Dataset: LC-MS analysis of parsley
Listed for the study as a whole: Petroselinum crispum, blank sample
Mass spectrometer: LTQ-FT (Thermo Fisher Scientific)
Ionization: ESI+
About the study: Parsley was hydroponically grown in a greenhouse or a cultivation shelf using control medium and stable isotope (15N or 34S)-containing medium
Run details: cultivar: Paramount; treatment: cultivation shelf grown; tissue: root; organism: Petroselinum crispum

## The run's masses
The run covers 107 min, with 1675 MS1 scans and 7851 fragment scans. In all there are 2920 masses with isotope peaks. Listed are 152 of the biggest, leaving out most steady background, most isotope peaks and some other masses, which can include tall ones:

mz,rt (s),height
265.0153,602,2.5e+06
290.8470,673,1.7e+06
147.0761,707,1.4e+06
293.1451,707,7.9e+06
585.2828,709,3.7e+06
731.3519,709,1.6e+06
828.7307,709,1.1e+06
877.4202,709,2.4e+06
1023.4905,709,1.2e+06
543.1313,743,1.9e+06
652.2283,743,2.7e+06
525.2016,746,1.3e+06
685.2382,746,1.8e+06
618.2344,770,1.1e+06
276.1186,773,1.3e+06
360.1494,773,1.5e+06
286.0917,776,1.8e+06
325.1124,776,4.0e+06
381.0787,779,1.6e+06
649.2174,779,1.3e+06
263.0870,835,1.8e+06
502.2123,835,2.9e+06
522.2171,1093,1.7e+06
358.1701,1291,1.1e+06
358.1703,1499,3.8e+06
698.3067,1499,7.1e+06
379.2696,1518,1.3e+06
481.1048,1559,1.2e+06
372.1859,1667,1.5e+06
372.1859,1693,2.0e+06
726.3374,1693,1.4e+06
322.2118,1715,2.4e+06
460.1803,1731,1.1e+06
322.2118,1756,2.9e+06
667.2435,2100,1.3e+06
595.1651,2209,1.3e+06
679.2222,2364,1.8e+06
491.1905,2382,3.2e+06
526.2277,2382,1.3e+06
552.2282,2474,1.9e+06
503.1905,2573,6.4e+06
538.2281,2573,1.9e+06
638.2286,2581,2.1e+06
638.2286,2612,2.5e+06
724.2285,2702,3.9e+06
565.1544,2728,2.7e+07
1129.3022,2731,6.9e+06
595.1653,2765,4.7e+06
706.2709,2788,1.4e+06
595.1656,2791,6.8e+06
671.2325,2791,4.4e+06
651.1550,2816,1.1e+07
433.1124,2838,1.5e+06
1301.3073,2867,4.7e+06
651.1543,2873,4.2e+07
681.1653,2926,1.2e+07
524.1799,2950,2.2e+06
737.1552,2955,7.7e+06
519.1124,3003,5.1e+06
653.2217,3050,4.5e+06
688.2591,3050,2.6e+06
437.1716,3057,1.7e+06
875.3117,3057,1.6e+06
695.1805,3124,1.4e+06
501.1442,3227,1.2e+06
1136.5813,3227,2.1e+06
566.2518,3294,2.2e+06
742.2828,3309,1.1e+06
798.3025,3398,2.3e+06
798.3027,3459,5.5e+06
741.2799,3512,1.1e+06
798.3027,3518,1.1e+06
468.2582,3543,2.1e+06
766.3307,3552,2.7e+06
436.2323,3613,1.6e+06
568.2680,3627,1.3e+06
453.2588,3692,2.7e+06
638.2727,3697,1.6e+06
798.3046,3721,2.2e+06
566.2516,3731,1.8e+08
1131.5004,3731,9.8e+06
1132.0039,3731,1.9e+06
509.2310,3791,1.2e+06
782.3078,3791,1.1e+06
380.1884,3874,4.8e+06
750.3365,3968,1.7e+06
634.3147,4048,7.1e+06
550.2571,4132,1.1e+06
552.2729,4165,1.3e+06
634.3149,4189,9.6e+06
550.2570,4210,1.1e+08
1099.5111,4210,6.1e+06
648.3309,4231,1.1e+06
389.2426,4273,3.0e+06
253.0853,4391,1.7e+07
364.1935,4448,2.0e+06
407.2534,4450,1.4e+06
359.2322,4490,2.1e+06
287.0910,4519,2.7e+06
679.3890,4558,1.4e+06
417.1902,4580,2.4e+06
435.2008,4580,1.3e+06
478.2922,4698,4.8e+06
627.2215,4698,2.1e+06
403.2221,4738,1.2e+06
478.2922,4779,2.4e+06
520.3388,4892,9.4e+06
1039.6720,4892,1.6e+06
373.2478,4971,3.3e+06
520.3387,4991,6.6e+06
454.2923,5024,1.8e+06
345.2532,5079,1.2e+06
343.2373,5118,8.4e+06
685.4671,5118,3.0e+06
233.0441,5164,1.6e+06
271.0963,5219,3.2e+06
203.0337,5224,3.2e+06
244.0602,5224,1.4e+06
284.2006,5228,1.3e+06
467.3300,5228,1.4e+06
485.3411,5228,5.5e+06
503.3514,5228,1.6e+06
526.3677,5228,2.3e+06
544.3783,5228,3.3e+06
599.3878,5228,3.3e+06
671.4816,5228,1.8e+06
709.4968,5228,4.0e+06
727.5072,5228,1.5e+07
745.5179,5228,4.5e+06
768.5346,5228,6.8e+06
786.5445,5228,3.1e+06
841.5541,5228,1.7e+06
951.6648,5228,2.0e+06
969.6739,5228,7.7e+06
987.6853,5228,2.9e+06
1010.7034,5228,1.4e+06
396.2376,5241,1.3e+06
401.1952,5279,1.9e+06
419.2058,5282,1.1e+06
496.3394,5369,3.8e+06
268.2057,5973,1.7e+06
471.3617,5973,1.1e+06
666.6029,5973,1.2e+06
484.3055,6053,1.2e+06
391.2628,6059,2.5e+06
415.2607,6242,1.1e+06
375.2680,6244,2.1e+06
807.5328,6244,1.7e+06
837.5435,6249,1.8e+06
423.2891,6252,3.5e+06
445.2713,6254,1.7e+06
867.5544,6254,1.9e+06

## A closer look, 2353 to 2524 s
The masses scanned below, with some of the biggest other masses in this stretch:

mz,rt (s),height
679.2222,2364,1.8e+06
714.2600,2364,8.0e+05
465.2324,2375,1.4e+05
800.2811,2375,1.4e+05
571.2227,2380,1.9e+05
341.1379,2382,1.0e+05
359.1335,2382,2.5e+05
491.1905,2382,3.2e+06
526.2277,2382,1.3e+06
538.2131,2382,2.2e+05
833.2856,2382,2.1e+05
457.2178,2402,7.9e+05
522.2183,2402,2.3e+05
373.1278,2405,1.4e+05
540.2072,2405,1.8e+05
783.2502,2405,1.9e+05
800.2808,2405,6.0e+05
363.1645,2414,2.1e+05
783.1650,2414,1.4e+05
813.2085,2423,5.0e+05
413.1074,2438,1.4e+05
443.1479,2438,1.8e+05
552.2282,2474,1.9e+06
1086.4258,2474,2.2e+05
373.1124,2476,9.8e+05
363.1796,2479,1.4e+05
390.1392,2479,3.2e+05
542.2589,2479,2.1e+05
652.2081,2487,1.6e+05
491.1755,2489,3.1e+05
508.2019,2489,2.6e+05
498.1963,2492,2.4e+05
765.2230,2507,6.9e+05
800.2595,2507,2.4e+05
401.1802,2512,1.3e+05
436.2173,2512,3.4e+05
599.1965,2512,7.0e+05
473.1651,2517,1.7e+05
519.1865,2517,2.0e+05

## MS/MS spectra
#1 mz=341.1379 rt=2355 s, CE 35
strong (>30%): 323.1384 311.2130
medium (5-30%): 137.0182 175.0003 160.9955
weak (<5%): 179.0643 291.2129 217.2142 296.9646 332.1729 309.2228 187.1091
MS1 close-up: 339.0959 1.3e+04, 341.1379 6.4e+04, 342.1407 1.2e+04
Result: Best ion formula, uncertain: C20H21O5+. A better scan would help confirm this. Some main peaks are unassigned, so the spectrum may be mixed.

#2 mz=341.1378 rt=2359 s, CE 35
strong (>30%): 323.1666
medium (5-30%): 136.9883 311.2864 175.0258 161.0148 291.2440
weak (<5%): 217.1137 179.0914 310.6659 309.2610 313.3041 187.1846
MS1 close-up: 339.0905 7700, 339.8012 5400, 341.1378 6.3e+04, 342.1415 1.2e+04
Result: Best ion formula, uncertain: C20H21O5+. A better scan would help confirm this. Some main peaks are unassigned, so the spectrum may be mixed.

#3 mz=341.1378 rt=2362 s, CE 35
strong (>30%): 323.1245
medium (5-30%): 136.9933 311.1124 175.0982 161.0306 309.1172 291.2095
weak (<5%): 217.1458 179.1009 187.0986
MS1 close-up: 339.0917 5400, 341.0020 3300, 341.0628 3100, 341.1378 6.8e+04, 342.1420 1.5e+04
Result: Best ion formula, uncertain: C20H21O5+. A better scan would help confirm this.

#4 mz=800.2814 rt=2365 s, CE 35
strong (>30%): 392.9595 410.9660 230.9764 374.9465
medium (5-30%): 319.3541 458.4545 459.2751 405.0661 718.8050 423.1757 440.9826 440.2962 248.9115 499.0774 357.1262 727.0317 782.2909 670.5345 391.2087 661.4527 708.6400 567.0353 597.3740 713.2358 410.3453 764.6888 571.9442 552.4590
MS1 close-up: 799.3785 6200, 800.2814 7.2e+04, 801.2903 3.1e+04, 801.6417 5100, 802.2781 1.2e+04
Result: Best ion formula, uncertain: C32H50NO22+. Confidence 0.57.
Annotated peaks: 405.0661 C15H17O13+; 410.9660 C11H7O17+; 459.2751 C27H39O6+; 499.0774 C13H23O20+

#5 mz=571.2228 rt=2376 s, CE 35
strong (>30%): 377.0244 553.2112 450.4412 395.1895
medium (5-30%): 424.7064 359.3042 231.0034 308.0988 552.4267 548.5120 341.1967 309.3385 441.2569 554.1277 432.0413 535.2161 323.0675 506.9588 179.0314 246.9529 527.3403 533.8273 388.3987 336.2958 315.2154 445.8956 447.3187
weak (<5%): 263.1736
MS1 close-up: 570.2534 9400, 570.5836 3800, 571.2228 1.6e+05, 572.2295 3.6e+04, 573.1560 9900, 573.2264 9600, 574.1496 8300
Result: Neutral losses: H2O to 553.2112, C6H8O6 to 395.1895. Formula: undetermined. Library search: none.

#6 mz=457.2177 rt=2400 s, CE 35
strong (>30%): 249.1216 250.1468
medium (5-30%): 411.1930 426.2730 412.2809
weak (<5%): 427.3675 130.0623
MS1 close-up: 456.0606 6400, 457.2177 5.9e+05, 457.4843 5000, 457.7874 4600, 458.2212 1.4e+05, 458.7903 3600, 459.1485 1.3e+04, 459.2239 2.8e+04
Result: Ranked ion formulas (unconfirmed): C21H33N2O9+ 0.19. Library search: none.

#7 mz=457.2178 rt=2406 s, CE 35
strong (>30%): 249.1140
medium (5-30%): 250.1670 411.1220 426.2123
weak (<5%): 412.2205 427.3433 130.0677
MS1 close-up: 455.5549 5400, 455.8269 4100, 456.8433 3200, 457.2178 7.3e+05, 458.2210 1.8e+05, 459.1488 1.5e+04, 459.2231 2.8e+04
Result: Ranked ion formulas (unconfirmed): C21H33N2O9+ 0.52. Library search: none.

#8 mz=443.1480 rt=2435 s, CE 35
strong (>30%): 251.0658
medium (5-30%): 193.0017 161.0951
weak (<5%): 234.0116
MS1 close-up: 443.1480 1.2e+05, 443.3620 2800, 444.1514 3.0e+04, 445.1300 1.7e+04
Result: Formula: undetermined. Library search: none.

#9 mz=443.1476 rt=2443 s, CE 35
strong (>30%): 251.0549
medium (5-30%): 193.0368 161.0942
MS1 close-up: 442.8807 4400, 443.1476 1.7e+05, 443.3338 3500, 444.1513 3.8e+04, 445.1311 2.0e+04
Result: Ranked ion formulas (unconfirmed): C21H24N4O5P+ 0.14. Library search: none.

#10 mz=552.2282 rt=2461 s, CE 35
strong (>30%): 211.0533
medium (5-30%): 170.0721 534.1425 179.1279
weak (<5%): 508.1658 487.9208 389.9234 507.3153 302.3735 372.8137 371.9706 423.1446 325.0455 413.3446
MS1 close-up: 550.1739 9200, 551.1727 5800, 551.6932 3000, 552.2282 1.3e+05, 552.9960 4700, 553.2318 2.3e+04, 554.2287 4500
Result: Ranked ion formulas (unconfirmed): C23H38NO14+ 0.62. If right, neutral C23H34O14, [M+NH4]+. Assuming C23H38NO14+: fragment formulas: 508.1658 C20H30NO14+, 179.1279 C8H19O4+. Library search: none.

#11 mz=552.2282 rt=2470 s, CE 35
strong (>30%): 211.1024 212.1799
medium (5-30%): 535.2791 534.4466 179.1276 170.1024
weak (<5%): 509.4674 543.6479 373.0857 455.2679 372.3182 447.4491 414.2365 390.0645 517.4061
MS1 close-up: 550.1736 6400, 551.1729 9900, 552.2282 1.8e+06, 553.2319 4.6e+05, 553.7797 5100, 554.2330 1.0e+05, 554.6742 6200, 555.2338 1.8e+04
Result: Best ion formula, uncertain: C23H38NO14+. Some main peaks are unassigned, so the spectrum may be mixed.

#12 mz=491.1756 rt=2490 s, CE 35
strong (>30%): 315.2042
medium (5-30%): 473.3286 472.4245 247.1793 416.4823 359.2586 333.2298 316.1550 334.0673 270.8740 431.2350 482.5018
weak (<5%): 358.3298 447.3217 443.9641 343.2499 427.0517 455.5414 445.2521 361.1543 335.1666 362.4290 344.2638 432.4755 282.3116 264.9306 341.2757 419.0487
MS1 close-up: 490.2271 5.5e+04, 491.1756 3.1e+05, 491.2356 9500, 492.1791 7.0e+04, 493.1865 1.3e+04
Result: Formula: undetermined. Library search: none.

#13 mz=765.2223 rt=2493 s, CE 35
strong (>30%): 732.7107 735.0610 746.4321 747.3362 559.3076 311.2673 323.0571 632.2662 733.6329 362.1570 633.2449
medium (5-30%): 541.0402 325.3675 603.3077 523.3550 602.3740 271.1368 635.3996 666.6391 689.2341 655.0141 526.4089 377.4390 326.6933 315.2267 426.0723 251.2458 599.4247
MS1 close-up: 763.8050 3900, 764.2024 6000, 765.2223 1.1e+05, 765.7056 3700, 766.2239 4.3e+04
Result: Best ion formula, uncertain: C33H42NaO19+. A better scan would help confirm this. Some main peaks are unassigned, so the spectrum may be mixed.

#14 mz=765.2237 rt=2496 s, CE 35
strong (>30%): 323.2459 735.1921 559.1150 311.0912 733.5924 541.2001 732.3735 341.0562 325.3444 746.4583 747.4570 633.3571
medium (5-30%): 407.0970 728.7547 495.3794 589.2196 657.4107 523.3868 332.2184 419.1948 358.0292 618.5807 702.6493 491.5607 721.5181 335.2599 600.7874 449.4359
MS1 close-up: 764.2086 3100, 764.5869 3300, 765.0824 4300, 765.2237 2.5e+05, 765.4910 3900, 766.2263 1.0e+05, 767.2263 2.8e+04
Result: Best ion formula, uncertain: C33H42NaO19+. A better scan would help confirm this. Some main peaks are unassigned, so the spectrum may be mixed.

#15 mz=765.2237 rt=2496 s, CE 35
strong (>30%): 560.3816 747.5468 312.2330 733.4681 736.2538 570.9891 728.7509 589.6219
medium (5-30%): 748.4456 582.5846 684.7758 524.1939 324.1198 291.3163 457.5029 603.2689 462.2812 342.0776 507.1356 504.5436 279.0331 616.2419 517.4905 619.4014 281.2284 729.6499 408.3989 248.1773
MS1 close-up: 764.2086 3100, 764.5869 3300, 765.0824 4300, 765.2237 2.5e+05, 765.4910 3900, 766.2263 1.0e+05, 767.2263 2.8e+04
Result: Best ion formula, uncertain: C33H42NaO19+. A better scan would help confirm this. Some main peaks are unassigned, so the spectrum may be mixed.

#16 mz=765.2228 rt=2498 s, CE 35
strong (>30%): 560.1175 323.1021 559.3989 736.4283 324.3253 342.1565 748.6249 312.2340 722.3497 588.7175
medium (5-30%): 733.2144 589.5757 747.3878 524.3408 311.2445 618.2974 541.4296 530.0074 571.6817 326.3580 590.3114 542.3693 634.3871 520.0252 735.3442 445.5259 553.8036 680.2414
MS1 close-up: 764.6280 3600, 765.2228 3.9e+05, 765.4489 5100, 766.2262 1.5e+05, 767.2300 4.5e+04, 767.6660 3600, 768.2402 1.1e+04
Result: Best ion formula, uncertain: C33H42NaO19+. A better scan would help confirm this. Some main peaks are unassigned, so the spectrum may be mixed.

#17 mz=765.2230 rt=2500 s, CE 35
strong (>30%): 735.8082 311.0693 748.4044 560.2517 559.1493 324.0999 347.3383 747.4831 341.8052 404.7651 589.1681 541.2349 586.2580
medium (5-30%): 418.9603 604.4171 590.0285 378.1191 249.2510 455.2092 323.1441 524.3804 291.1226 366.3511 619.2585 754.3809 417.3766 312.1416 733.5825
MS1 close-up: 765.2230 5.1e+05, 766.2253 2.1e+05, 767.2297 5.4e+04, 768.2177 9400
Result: Best ion formula, uncertain: C33H42NaO19+. A better scan would help confirm this. Some main peaks are unassigned, so the spectrum may be mixed.

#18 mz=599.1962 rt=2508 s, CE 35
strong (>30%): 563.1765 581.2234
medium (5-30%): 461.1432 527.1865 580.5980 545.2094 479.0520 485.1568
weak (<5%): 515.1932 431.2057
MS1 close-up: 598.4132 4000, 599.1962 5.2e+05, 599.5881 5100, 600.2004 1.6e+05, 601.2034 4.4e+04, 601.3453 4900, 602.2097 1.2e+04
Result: Tentatively Phloretin + C-Hex, C-Hex, O=C(CCc1ccc(O)cc1)c1c(O)c(C2OC(CO)C(O)C(O)C2O)c(O)c(C2OC(CO)C(O)C(O)C2O)c1O (C27H34O15, [M+H]+). Confidence 0.70.
Annotated peaks: 461.1432 C23H25O10+ (loss of C4H10O5); 563.1765 C27H31O13+ (loss of 2 H2O)

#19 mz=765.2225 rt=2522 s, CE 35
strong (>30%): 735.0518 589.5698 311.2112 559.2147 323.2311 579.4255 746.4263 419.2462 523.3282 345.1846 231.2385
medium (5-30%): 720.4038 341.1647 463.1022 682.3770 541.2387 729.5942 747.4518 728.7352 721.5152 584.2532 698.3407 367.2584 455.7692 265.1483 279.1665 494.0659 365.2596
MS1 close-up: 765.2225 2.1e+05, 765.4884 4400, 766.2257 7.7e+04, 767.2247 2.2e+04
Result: Best ion formula, uncertain: C33H42NaO19+. A better scan would help confirm this. Some main peaks are unassigned, so the spectrum may be mixed.

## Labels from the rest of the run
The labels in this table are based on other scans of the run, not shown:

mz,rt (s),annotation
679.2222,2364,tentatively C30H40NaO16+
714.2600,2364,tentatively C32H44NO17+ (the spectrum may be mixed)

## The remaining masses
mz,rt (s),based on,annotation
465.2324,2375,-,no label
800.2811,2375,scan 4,tentatively C32H50NO22+
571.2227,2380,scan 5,no label
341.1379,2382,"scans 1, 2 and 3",tentatively C20H21O5+ (the spectrum may be mixed)
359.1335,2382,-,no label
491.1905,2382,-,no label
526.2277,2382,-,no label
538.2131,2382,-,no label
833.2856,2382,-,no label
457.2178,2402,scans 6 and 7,no label
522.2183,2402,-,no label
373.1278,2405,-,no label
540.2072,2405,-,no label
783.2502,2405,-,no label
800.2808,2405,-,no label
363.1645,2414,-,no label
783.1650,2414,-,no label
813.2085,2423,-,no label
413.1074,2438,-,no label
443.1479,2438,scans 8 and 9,no label
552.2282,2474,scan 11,tentatively C23H38NO14+ (the spectrum may be mixed)
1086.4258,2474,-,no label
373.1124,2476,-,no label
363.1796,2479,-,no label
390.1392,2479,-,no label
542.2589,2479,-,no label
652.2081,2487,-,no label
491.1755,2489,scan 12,no label
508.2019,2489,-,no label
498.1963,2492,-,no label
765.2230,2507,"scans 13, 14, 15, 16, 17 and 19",tentatively C33H42NaO19+ (the spectrum may be mixed)
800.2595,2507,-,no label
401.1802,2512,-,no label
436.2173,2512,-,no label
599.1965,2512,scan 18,"tentatively Phloretin + C-Hex, C-Hex, C27H34O15 [M+H]+"
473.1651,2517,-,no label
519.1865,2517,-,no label